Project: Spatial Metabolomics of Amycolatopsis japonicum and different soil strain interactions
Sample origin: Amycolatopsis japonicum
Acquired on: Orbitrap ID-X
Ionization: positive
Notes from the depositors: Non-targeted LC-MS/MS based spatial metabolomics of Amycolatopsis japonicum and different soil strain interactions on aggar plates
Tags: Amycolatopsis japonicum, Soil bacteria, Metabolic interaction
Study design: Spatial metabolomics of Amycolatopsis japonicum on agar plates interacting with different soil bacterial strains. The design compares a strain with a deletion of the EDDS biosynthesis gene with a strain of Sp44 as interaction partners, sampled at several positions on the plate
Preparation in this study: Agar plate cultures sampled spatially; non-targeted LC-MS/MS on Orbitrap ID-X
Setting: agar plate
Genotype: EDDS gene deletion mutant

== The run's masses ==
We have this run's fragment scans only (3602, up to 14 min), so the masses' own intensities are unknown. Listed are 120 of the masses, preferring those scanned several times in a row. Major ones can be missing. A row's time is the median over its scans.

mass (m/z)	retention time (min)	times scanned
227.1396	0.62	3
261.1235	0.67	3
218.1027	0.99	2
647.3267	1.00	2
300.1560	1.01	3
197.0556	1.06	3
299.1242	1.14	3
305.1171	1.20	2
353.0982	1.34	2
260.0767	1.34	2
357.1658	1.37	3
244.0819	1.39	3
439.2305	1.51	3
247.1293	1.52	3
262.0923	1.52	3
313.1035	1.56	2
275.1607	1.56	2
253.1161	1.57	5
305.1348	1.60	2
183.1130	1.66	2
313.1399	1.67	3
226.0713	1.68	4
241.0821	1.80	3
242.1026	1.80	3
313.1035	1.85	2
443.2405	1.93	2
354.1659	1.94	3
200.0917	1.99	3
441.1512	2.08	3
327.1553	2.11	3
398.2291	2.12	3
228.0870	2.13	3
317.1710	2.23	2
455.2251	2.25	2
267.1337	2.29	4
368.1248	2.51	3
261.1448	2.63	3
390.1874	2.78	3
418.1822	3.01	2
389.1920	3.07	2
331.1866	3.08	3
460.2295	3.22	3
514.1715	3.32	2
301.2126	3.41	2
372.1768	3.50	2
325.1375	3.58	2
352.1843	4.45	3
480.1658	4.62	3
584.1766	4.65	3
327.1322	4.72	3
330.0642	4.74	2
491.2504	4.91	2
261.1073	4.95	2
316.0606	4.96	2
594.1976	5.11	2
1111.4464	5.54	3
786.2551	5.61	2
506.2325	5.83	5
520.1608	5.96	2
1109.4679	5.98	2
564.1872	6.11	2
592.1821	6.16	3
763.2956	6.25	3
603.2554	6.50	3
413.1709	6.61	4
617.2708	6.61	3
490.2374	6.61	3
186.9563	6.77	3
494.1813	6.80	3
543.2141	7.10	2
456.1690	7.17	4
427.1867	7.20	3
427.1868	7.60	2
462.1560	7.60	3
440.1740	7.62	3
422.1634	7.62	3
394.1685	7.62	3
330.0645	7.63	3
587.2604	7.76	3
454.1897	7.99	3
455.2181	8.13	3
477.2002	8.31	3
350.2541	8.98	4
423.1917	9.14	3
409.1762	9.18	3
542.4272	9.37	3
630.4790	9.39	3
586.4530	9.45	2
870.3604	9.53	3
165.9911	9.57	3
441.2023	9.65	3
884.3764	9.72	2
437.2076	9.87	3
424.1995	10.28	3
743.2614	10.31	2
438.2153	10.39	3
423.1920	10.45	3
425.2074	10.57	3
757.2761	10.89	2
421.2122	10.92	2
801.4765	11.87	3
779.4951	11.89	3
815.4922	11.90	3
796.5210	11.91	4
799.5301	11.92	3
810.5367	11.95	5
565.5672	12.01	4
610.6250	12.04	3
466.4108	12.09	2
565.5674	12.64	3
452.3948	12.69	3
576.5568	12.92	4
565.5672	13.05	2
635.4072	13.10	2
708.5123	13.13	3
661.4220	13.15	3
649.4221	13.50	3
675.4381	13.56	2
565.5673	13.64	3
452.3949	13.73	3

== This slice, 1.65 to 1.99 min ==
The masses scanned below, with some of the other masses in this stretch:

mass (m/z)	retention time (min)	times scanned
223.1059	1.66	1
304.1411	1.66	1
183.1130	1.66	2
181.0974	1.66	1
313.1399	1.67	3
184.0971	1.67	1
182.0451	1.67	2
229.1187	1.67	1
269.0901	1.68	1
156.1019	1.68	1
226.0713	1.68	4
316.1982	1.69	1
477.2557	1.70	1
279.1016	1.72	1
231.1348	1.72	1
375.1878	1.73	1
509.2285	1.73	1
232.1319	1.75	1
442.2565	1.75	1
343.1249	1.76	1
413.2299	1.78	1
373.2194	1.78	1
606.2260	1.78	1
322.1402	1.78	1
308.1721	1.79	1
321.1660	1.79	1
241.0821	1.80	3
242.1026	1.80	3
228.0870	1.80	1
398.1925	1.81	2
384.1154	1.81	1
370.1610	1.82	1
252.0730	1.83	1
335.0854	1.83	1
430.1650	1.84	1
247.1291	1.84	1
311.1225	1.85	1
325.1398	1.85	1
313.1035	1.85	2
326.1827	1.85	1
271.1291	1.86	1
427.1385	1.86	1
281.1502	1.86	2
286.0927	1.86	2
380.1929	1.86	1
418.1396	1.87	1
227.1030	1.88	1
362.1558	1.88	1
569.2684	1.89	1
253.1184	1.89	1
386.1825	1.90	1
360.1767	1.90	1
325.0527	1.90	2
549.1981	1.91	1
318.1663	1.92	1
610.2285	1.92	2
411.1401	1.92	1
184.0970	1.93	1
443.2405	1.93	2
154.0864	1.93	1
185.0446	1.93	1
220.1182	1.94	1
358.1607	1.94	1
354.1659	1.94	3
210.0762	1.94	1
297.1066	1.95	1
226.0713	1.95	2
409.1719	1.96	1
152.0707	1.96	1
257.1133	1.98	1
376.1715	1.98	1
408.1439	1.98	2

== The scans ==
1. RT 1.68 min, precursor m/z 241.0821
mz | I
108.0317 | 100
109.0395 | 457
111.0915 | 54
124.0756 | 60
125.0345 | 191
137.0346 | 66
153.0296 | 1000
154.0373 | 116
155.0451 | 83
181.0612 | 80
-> Ion formula C10H13N2O5+; adduct and structure open. Confidence 0.99.
Peaks: 181.0612: C8H9N2O3+; 155.0451: C6H7N2O3+; 154.0373: C6H6N2O3+•; 153.0296: C6H5N2O3+; 137.0346: C6H5N2O2+; 125.0345: C5H5N2O2+; 124.0756: C7H10NO+; 111.0915: C6H11N2+; 109.0395: C5H5N2O+; 108.0317: C5H4N2O+•

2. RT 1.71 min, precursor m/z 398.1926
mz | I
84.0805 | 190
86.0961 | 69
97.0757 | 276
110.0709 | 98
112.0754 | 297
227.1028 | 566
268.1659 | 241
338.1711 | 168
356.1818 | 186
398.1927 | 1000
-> Best ion formula, uncertain: C18H28N3O7+. Confidence 0.89.
Peaks: 398.1927: C18H28N3O7+ (precursor); 356.1818: C16H26N3O6+; 338.1711: C16H24N3O5+; 268.1659: C13H22N3O3+; 227.1028: C10H15N2O4+; 112.0754: C6H10NO+; 110.0709: C5H8N3+; 97.0757: C5H9N2+; 86.0961: C5H12N+; 84.0805: C5H10N+

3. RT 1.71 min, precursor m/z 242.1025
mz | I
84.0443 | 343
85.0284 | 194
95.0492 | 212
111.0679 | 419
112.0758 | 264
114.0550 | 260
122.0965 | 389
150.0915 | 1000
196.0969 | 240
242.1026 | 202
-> Ion formula C11H16NO5+; adduct and structure open. Confidence 0.99. Likely class: Carboxylic acids and derivatives.
Peaks: 242.1026: C11H16NO5+ (precursor); 196.0969: C10H14NO3+; 150.0915: C9H12NO+; 122.0965: C8H12N+; 114.0550: C5H8NO2+; 112.0758: C6H10NO+; 95.0492: C6H7O+; 85.0284: C4H5O2+; 84.0443: C4H6NO+

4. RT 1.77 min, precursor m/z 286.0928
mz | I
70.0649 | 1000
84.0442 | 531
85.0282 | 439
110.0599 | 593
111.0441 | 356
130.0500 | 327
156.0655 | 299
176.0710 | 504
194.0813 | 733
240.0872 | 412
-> Ion formula C12H16NO7+; adduct and structure open. Confidence 1.00. Likely class: Carboxylic acids and derivatives.
Peaks: 240.0872: C11H14NO5+; 194.0813: C10H12NO3+; 176.0710: C10H10NO2+; 156.0655: C7H10NO3+; 130.0500: C5H8NO3+; 111.0441: C6H7O2+; 110.0599: C6H8NO+; 85.0282: C4H5O2+; 84.0442: C4H6NO+; 70.0649: C4H8N+

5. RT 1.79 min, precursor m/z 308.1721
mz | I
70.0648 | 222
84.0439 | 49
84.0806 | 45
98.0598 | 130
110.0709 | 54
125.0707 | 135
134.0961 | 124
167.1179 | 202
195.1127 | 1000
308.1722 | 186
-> Best ion formula, uncertain: C14H22N5O3+. Confidence 0.57.
Peaks: 308.1722: C14H22N5O3+ (precursor); 195.1127: C10H15N2O2+; 167.1179: C9H15N2O+; 134.0961: C9H12N+; 125.0707: C6H9N2O+; 110.0709: C5H8N3+; 98.0598: C5H8NO+; 84.0806: C5H10N+; 84.0439: C4H6NO+; 70.0648: C4H8N+

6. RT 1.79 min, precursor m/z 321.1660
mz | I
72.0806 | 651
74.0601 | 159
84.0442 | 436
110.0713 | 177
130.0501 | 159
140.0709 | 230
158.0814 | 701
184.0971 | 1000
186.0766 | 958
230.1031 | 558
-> Best ion formula, uncertain: C13H25N2O7+. Confidence 0.60.
Peaks: 230.1031: C10H16NO5+; 186.0766: C8H12NO4+; 184.0971: C9H14NO3+; 158.0814: C7H12NO3+; 140.0709: C7H10NO2+; 130.0501: C5H8NO3+; 84.0442: C4H6NO+; 74.0601: C3H8NO+; 72.0806: C4H10N+

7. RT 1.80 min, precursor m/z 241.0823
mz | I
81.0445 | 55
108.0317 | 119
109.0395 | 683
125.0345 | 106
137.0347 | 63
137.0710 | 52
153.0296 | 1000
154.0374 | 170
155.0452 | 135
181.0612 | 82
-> Ion formula C10H13N2O5+; adduct and structure open. Confidence 0.99.
Peaks: 181.0612: C8H9N2O3+; 155.0452: C6H7N2O3+; 154.0374: C6H6N2O3+•; 153.0296: C6H5N2O3+; 137.0710: C7H9N2O+; 137.0347: C6H5N2O2+; 125.0345: C5H5N2O2+; 109.0395: C5H5N2O+; 108.0317: C5H4N2O+•; 81.0445: C4H5N2+

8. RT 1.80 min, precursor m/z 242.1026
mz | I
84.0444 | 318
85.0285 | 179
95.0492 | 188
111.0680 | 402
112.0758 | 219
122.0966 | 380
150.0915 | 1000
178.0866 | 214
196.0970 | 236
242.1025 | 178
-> Ion formula C11H16NO5+; adduct and structure open. Confidence 0.99. Likely class: Carboxylic acids and derivatives.
Peaks: 242.1025: C11H16NO5+ (precursor); 196.0970: C10H14NO3+; 178.0866: C10H12NO2+; 150.0915: C9H12NO+; 122.0966: C8H12N+; 112.0758: C6H10NO+; 95.0492: C6H7O+; 85.0285: C4H5O2+; 84.0444: C4H6NO+

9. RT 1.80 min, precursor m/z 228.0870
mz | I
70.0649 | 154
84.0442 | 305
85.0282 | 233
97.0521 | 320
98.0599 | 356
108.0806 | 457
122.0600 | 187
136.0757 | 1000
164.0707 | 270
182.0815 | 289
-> Ion formula C10H14NO5+; adduct and structure open. Confidence 1.00. Likely class: Carboxylic acids and derivatives.
Peaks: 182.0815: C9H12NO3+; 164.0707: C9H10NO2+; 136.0757: C8H10NO+; 122.0600: C7H8NO+; 108.0806: C7H10N+; 98.0599: C5H8NO+; 85.0282: C4H5O2+; 84.0442: C4H6NO+; 70.0649: C4H8N+

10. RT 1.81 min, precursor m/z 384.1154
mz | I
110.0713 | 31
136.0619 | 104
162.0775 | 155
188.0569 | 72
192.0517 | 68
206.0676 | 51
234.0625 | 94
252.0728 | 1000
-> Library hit: S-N6-succinyladenosine; C14H17N5O8; [M+H]+; O=C(O)CC(Nc1ncnc2c1ncn2C1OC(CO)C(O)C1O)C(=O)O. Compound class: Purine nucleosides.
Peaks: 252.0728: C9H10N5O4+ (*n1cnc2c(NC(CC(=O)O)C(=O)O)ncnc21); 234.0625: C9H8N5O3+; 206.0676: C8H8N5O2+; 192.0517: C7H6N5O2+; 188.0569: C8H6N5O+; 162.0775: C7H8N5+; 136.0619: C5H6N5+ protonated adenine

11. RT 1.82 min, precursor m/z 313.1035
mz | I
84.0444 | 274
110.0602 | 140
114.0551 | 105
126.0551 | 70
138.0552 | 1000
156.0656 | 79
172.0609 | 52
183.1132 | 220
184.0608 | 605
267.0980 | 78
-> Ion formula C13H17N2O7+; adduct and structure open. Confidence 0.99. Likely class: Carboxylic acids and derivatives.
Peaks: 267.0980: C12H15N2O5+; 184.0608: C8H10NO4+; 183.1132: C9H15N2O2+; 172.0609: C7H10NO4+; 156.0656: C7H10NO3+; 138.0552: C7H8NO2+; 126.0551: C6H8NO2+; 114.0551: C5H8NO2+; 110.0602: C6H8NO+; 84.0444: C4H6NO+

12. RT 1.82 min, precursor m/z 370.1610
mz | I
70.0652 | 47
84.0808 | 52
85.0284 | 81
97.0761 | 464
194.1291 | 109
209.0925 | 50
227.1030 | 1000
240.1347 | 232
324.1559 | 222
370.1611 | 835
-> Best ion formula, uncertain: C16H24N3O7+. Confidence 0.81. Likely class: Carboxylic acids and derivatives.
Peaks: 370.1611: C16H24N3O7+ (precursor); 324.1559: C15H22N3O5+; 240.1347: C11H18N3O3+; 227.1030: C10H15N2O4+; 209.0925: C10H13N2O3+; 194.1291: C10H16N3O+; 97.0761: C5H9N2+; 85.0284: C4H5O2+; 84.0808: C5H10N+; 70.0652: C4H8N+

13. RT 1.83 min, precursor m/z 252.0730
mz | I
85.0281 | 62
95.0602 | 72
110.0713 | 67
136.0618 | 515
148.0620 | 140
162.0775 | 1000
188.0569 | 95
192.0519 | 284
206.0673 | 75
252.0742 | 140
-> Ion formula C9H10N5O4+; adduct and structure open. Confidence 1.00. Likely class: Carboxylic acids and derivatives.
Peaks: 252.0742: C9H10N5O4+ (precursor); 206.0673: C8H8N5O2+; 192.0519: C7H6N5O2+; 188.0569: C8H6N5O+; 162.0775: C7H8N5+; 148.0620: C6H6N5+; 136.0618: C5H6N5+; 110.0713: C5H8N3+; 95.0602: C5H7N2+; 85.0281: C4H5O2+

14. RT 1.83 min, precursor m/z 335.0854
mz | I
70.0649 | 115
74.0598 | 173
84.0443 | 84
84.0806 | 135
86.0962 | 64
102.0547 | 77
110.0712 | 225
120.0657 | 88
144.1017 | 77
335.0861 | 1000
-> Ion formula C13H16N2NaO7+; adduct and structure open. Confidence 0.97. Likely class: Carboxylic acids and derivatives. Another ion of the same compound would help confirm this.
Peaks: 335.0861: C13H16N2NaO7+ (precursor); 144.1017: C7H14NO2+; 120.0657: C4H10NO3+; 102.0547: C4H8NO2+; 86.0962: C5H12N+; 84.0806: C5H10N+; 84.0443: C4H6NO+; 74.0598: C3H8NO+; 70.0649: C4H8N+

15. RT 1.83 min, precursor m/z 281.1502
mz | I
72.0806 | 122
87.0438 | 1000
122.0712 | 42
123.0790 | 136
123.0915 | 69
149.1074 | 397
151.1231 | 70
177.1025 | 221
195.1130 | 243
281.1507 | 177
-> Tentatively Val-Tyr, CC(C)C(N)C(=O)NC(Cc1ccc(O)cc1)C(=O)O or a related isomer (C14H20N2O4, [M+H]+). Confidence 0.50. Likely class: Carboxylic acids and derivatives. This scan alone may not settle the call.
Peaks: 281.1507: C14H21N2O4+ (precursor); 195.1130: C10H15N2O2+; 177.1025: C10H13N2O+; 151.1231: C9H15N2+; 149.1074: C9H13N2+; 123.0915: C7H11N2+; 87.0438: C4H7O2+; 72.0806: C4H10N+

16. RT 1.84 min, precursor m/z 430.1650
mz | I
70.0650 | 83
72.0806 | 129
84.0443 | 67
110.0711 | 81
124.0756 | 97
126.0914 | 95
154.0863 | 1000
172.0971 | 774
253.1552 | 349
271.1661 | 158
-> Formula candidates: C18H28N3O7S+, score 0.18. Small ions: 172.0971 C8H14NO3+, 154.0863 C8H12NO2+, 126.0914 C7H12NO+, 124.0756 C7H10NO+, 110.0711 C5H8N3+, 84.0443 C4H6NO+, 72.0806 C4H10N+, 70.0650 C4H8N+.

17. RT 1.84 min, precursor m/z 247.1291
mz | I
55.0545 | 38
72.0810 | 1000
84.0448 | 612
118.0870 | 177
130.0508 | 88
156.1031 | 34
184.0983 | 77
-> Likely gamma-glutamylvaline, CC(C)C(NC(=O)CCC(N)C(=O)O)C(=O)O (C10H18N2O5, [M+H]+). Confidence 0.71. Likely class: Carboxylic acids and derivatives.
Possible structures for C10H18N2O5 [M+H]+ (probability): gamma-glutamylvaline, CC(C)C(NC(=O)CCC(N)C(=O)O)C(=O)O 0.71; 2-amino-5-[[(1S)-1-carboxybutyl]amino]-5-oxopentanoic acid, CCCC(NC(=O)CCC(N)C(=O)O)C(=O)O 0.04; other 0.25
Peaks: 130.0508: C5H8NO3+ (*C(=O)CCC(N)C(=O)O); 118.0870: C5H12NO2+ (*NC(C(=O)O)C(C)C); 84.0448: C4H6NO+; 72.0810: C4H10N+ valine immonium

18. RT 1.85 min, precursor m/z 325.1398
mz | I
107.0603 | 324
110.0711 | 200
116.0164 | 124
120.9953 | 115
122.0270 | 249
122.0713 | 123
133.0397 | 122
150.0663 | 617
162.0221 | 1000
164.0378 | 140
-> Small ions: 122.0713 C6H8N3+, 110.0711 C5H8N3+, 107.0603 C6H7N2+.

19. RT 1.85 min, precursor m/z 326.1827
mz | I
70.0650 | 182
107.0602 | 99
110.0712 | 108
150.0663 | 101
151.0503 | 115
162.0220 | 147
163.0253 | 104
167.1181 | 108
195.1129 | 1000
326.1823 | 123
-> Best ion formula, uncertain: C14H24N5O4+. Confidence 0.60.
Peaks: 326.1823: C14H24N5O4+ (precursor); 195.1129: C10H15N2O2+; 167.1181: C9H15N2O+; 151.0503: C7H7N2O2+; 150.0663: C7H8N3O+; 110.0712: C5H8N3+; 107.0602: C6H7N2+; 70.0650: C4H8N+

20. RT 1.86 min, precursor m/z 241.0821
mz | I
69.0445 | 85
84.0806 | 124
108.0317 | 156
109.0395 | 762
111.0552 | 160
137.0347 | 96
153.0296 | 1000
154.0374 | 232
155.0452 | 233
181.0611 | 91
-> Ion formula C10H13N2O5+; adduct and structure open. Confidence 0.99.
Peaks: 181.0611: C8H9N2O3+; 155.0452: C6H7N2O3+; 154.0374: C6H6N2O3+•; 153.0296: C6H5N2O3+; 137.0347: C6H5N2O2+; 111.0552: C5H7N2O+; 109.0395: C5H5N2O+; 108.0317: C5H4N2O+•; 84.0806: C5H10N+; 69.0445: C3H5N2+

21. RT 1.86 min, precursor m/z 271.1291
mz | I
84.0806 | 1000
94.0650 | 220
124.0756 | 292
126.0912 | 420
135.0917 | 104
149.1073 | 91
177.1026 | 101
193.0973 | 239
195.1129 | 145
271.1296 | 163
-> Ion formula C12H19N2O5+; adduct and structure open. Confidence 0.97.
Peaks: 271.1296: C12H19N2O5+ (precursor); 195.1129: C10H15N2O2+; 193.0973: C10H13N2O2+; 177.1026: C10H13N2O+; 149.1073: C9H13N2+; 135.0917: C8H11N2+; 126.0912: C7H12NO+; 124.0756: C7H10NO+; 94.0650: C6H8N+; 84.0806: C5H10N+

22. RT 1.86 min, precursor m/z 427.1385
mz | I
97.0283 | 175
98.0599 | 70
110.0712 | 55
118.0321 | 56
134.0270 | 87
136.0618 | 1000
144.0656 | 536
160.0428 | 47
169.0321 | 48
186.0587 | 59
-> Likely formula C16H22N6O6S ([M+H]+, ion C16H23N6O6S+). Confidence 0.96. Likely class: 5'-deoxyribonucleosides.
Possible structures for C16H22N6O6S [M+H]+ (probability): CC(=O)NC(CCSCC1OC(n2cnc3c(N)ncnc32)C(O)C1O)C(=O)O (in silico) 0.21; other 0.79
Peaks: 186.0587: C8H12NO2S+; 169.0321: C8H9O2S+; 160.0428: C6H10NO2S+; 144.0656: C6H10NO3+; 136.0618: C5H6N5+; 134.0270: C4H8NO2S+; 118.0321: C4H8NOS+; 110.0712: C5H8N3+; 98.0599: C5H8NO+; 97.0283: C5H5O2+

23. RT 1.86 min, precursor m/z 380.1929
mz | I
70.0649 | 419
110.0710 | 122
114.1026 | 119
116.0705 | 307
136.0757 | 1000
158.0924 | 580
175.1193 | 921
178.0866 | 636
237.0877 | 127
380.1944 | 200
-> Likely formula C17H25N5O5 ([M+H]+, ion C17H26N5O5+). Confidence 0.84.
Possible structures for C17H25N5O5 [M+H]+ (probability): CC(=O)NC(Cc1ccc(O)cc1)C(=O)NC(CCCN=C(N)N)C(=O)O 0.20; other 0.80
Peaks: 380.1944: C17H26N5O5+ (precursor); 237.0877: C11H13N2O4+; 178.0866: C10H12NO2+; 175.1193: C6H15N4O2+; 158.0924: C6H12N3O2+; 136.0757: C8H10NO+; 116.0705: C5H10NO2+; 114.1026: C5H12N3+; 110.0710: C5H8N3+; 70.0649: C4H8N+

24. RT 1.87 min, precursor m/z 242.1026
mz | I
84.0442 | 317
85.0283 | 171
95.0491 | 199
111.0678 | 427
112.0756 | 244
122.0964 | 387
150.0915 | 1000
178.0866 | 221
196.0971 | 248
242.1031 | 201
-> Ion formula C11H16NO5+; adduct and structure open. Confidence 0.99. Likely class: Carboxylic acids and derivatives.
Peaks: 242.1031: C11H16NO5+ (precursor); 196.0971: C10H14NO3+; 178.0866: C10H12NO2+; 150.0915: C9H12NO+; 122.0964: C8H12N+; 112.0756: C6H10NO+; 95.0491: C6H7O+; 85.0283: C4H5O2+; 84.0442: C4H6NO+

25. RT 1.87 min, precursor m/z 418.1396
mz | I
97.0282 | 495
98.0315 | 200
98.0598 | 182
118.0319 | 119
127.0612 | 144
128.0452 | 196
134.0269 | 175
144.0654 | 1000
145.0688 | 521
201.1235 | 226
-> Likely formula C15H23N5O7S ([M+H]+, ion C15H24N5O7S+). Confidence 0.90.
Possible structures for C15H23N5O7S [M+H]+ (probability): CC(=O)NC(CCSCC1OC(n2cnc(C(N)=O)c2N)C(O)C1O)C(=O)O (in silico) 0.19; other 0.81
Peaks: 201.1235: C9H17N2O3+; 145.0688: C7H13OS+; 144.0654: C6H10NO3+; 134.0269: C4H8NO2S+; 128.0452: C4H6N3O2+; 127.0612: C4H7N4O+; 118.0319: C4H8NOS+; 98.0598: C5H8NO+; 97.0282: C5H5O2+

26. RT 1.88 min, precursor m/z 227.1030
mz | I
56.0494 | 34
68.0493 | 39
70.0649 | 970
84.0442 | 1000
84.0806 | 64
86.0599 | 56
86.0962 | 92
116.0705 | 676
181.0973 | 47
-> PyroGlu-Pro, C10H14N2O4, [M+H]+, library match (level 2). SMILES O=C1CCC(C(=O)N2CCCC2C(=O)O)N1. (Carboxylic acids and derivatives).
Peaks: 181.0973: C9H13N2O2+; 116.0705: C5H10NO2+; 84.0806: C5H10N+; 84.0442: C4H6NO+ (*C1CCC(=O)N1); 70.0649: C4H8N+ pyrrolinium (proline/pyrrolidine immonium); 56.0494: C3H6N+

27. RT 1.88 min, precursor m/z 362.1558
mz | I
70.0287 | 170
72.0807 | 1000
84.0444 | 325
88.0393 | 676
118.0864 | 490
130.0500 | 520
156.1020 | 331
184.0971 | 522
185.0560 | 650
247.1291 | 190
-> Likely formula C14H23N3O8 ([M+H]+, ion C14H24N3O8+). Confidence 1.00. Likely class: Carboxylic acids and derivatives.
Possible structures for C14H23N3O8 [M+H]+ (probability): CC(C)C(NC(=O)CCC(NC(=O)C(N)CC(=O)O)C(=O)O)C(=O)O (in silico) 0.21; Asp-Glu-Val, CC(C)C(NC(=O)C(CCC(=O)O)NC(=O)C(N)CC(=O)O)C(=O)O 0.06; other 0.73
Peaks: 247.1291: C10H19N2O5+; 185.0560: C7H9N2O4+; 184.0971: C9H14NO3+; 156.1020: C8H14NO2+; 130.0500: C5H8NO3+; 118.0864: C5H12NO2+; 88.0393: C3H6NO2+; 84.0444: C4H6NO+; 72.0807: C4H10N+; 70.0287: C3H4NO+

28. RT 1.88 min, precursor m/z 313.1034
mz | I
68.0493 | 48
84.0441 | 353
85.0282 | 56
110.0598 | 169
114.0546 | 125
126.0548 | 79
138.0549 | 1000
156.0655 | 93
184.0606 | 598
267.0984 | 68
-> Ion formula C13H17N2O7+; adduct and structure open. Confidence 0.99. Likely class: Carboxylic acids and derivatives.
Peaks: 267.0984: C12H15N2O5+; 184.0606: C8H10NO4+; 156.0655: C7H10NO3+; 138.0549: C7H8NO2+; 126.0548: C6H8NO2+; 114.0546: C5H8NO2+; 110.0598: C6H8NO+; 85.0282: C4H5O2+; 84.0441: C4H6NO+; 68.0493: C4H6N+

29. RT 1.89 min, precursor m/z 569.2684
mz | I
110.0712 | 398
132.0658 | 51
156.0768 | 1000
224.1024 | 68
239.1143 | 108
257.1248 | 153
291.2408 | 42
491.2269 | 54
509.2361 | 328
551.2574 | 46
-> Formula candidates: C23H37N8O9+, score 0.13. Small ions: 156.0768 C6H10N3O2+, 132.0658 C5H10NO3+, 110.0712 C5H8N3+.

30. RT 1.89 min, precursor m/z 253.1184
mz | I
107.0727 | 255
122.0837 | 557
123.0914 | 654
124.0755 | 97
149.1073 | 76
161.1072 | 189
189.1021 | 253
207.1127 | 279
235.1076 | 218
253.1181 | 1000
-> Ion formula C12H17N2O4+; adduct and structure open. Confidence 0.99. Likely class: Carboxylic acids and derivatives.
Peaks: 253.1181: C12H17N2O4+ (precursor); 235.1076: C12H15N2O3+; 207.1127: C11H15N2O2+; 189.1021: C11H13N2O+; 161.1072: C10H13N2+; 149.1073: C9H13N2+; 124.0755: C7H10NO+; 123.0914: C7H11N2+; 122.0837: C7H10N2+•; 107.0727: C7H9N+•

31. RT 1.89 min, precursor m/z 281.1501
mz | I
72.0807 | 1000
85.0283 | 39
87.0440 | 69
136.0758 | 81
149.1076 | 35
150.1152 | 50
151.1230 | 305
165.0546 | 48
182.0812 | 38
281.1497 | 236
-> [M+H]+ of C14H20N2O4. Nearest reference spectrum Val-Tyr, CC(C)C(N)C(=O)NC(Cc1ccc(O)cc1)C(=O)O; the fit is partial, so an isomer is as likely. Compound class: Organic acids and derivatives > Carboxylic acids and derivatives.
Peaks: 281.1497: C14H21N2O4+ (precursor); 182.0812: C9H12NO3+; 165.0546: C9H9O3+; 136.0758: C8H10NO+; 72.0807: C4H10N+

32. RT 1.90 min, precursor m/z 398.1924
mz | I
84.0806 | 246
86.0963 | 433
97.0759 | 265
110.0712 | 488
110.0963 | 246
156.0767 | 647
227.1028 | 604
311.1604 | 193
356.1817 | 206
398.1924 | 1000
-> Best ion formula, uncertain: C18H28N3O7+. This scan alone may not settle the call. Confidence 0.86.
Peaks: 398.1924: C18H28N3O7+ (precursor); 356.1817: C16H26N3O6+; 311.1604: C15H23N2O5+; 227.1028: C10H15N2O4+; 156.0767: C6H10N3O2+; 110.0963: C7H12N+; 110.0712: C5H8N3+; 97.0759: C5H9N2+; 86.0963: C5H12N+; 84.0806: C5H10N+

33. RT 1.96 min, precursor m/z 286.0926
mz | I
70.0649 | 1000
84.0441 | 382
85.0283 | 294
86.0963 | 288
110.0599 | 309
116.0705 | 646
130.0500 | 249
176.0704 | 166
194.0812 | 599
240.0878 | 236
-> Ion formula C12H16NO7+; adduct and structure open. Confidence 1.00. Likely class: Carboxylic acids and derivatives.
Peaks: 194.0812: C10H12NO3+; 176.0704: C10H10NO2+; 130.0500: C5H8NO3+; 116.0705: C5H10NO2+; 110.0599: C6H8NO+; 86.0963: C5H12N+; 85.0283: C4H5O2+; 84.0441: C4H6NO+; 70.0649: C4H8N+

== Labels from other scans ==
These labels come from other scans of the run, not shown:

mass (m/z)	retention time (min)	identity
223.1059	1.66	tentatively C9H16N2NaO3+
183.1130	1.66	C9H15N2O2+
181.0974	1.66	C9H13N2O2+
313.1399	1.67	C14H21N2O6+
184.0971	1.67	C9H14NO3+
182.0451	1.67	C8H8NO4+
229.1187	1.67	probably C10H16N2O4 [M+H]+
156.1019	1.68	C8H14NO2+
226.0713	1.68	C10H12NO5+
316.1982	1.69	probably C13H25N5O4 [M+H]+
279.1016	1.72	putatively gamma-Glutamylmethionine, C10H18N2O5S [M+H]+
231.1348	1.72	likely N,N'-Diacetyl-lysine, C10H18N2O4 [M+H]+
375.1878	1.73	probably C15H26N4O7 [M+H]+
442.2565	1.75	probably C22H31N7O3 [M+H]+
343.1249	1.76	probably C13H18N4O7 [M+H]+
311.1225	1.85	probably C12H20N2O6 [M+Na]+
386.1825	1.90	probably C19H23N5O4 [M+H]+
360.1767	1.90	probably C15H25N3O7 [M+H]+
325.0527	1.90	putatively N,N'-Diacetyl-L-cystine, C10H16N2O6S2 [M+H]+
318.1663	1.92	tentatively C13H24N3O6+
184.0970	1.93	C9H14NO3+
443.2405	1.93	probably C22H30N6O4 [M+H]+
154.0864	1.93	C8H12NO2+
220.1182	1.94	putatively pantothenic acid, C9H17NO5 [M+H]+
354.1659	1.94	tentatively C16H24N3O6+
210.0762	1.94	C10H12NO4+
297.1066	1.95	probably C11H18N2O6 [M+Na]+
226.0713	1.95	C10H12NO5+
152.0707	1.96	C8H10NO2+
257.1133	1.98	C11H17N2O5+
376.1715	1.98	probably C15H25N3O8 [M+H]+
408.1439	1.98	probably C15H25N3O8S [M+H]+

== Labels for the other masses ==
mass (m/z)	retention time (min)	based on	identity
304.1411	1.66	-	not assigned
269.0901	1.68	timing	probably [M+K]+ of the molecule that gives 231.1348 (likely N,N'-Diacetyl-lysine)
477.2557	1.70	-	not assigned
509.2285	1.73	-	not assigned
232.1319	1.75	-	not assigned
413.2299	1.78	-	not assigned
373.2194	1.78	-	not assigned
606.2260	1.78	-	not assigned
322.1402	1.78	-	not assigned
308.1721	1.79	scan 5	tentatively C14H22N5O3+
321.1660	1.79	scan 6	tentatively C13H25N2O7+
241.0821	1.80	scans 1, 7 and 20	C10H13N2O5+
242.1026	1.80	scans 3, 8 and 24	C11H16NO5+
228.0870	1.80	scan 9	C10H14NO5+
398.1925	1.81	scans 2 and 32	tentatively C18H28N3O7+
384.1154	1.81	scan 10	putatively S-N6-succinyladenosine, C14H17N5O8 [M+H]+
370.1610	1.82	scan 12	tentatively C16H24N3O7+
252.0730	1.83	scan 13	C9H10N5O4+
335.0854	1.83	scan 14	probably C13H16N2NaO7+
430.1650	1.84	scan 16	not assigned
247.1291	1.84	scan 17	likely gamma-glutamylvaline, C10H18N2O5 [M+H]+
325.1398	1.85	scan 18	not assigned
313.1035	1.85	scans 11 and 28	C13H17N2O7+
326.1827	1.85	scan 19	tentatively C14H24N5O4+
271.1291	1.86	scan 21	C12H19N2O5+
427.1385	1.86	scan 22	probably C16H22N6O6S [M+H]+
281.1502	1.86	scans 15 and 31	tentatively Val-Tyr or an isomer, C14H20N2O4 [M+H]+
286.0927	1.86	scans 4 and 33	C12H16NO7+
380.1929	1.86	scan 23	probably C17H25N5O5 [M+H]+
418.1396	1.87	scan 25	probably C15H23N5O7S [M+H]+
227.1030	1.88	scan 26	putatively PyroGlu-Pro, C10H14N2O4 [M+H]+
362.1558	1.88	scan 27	probably C14H23N3O8 [M+H]+
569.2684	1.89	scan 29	not assigned
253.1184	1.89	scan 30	C12H17N2O4+
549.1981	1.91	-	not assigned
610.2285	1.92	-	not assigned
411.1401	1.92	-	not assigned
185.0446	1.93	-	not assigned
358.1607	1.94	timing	probably [M+H-H2O]+ of the molecule that gives 376.1715 (C15H25N3O8)
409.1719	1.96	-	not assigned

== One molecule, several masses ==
- At 1.72 min, 2 masses probably come from one molecule, likely N,N'-Diacetyl-lysine (C10H18N2O4): 231.1348 [M+H]+ and 269.0901 [M+K]+.
- At 1.98 min, 2 masses probably come from one molecule, C15H25N3O8: 376.1715 [M+H]+ and 358.1607 [M+H-H2O]+.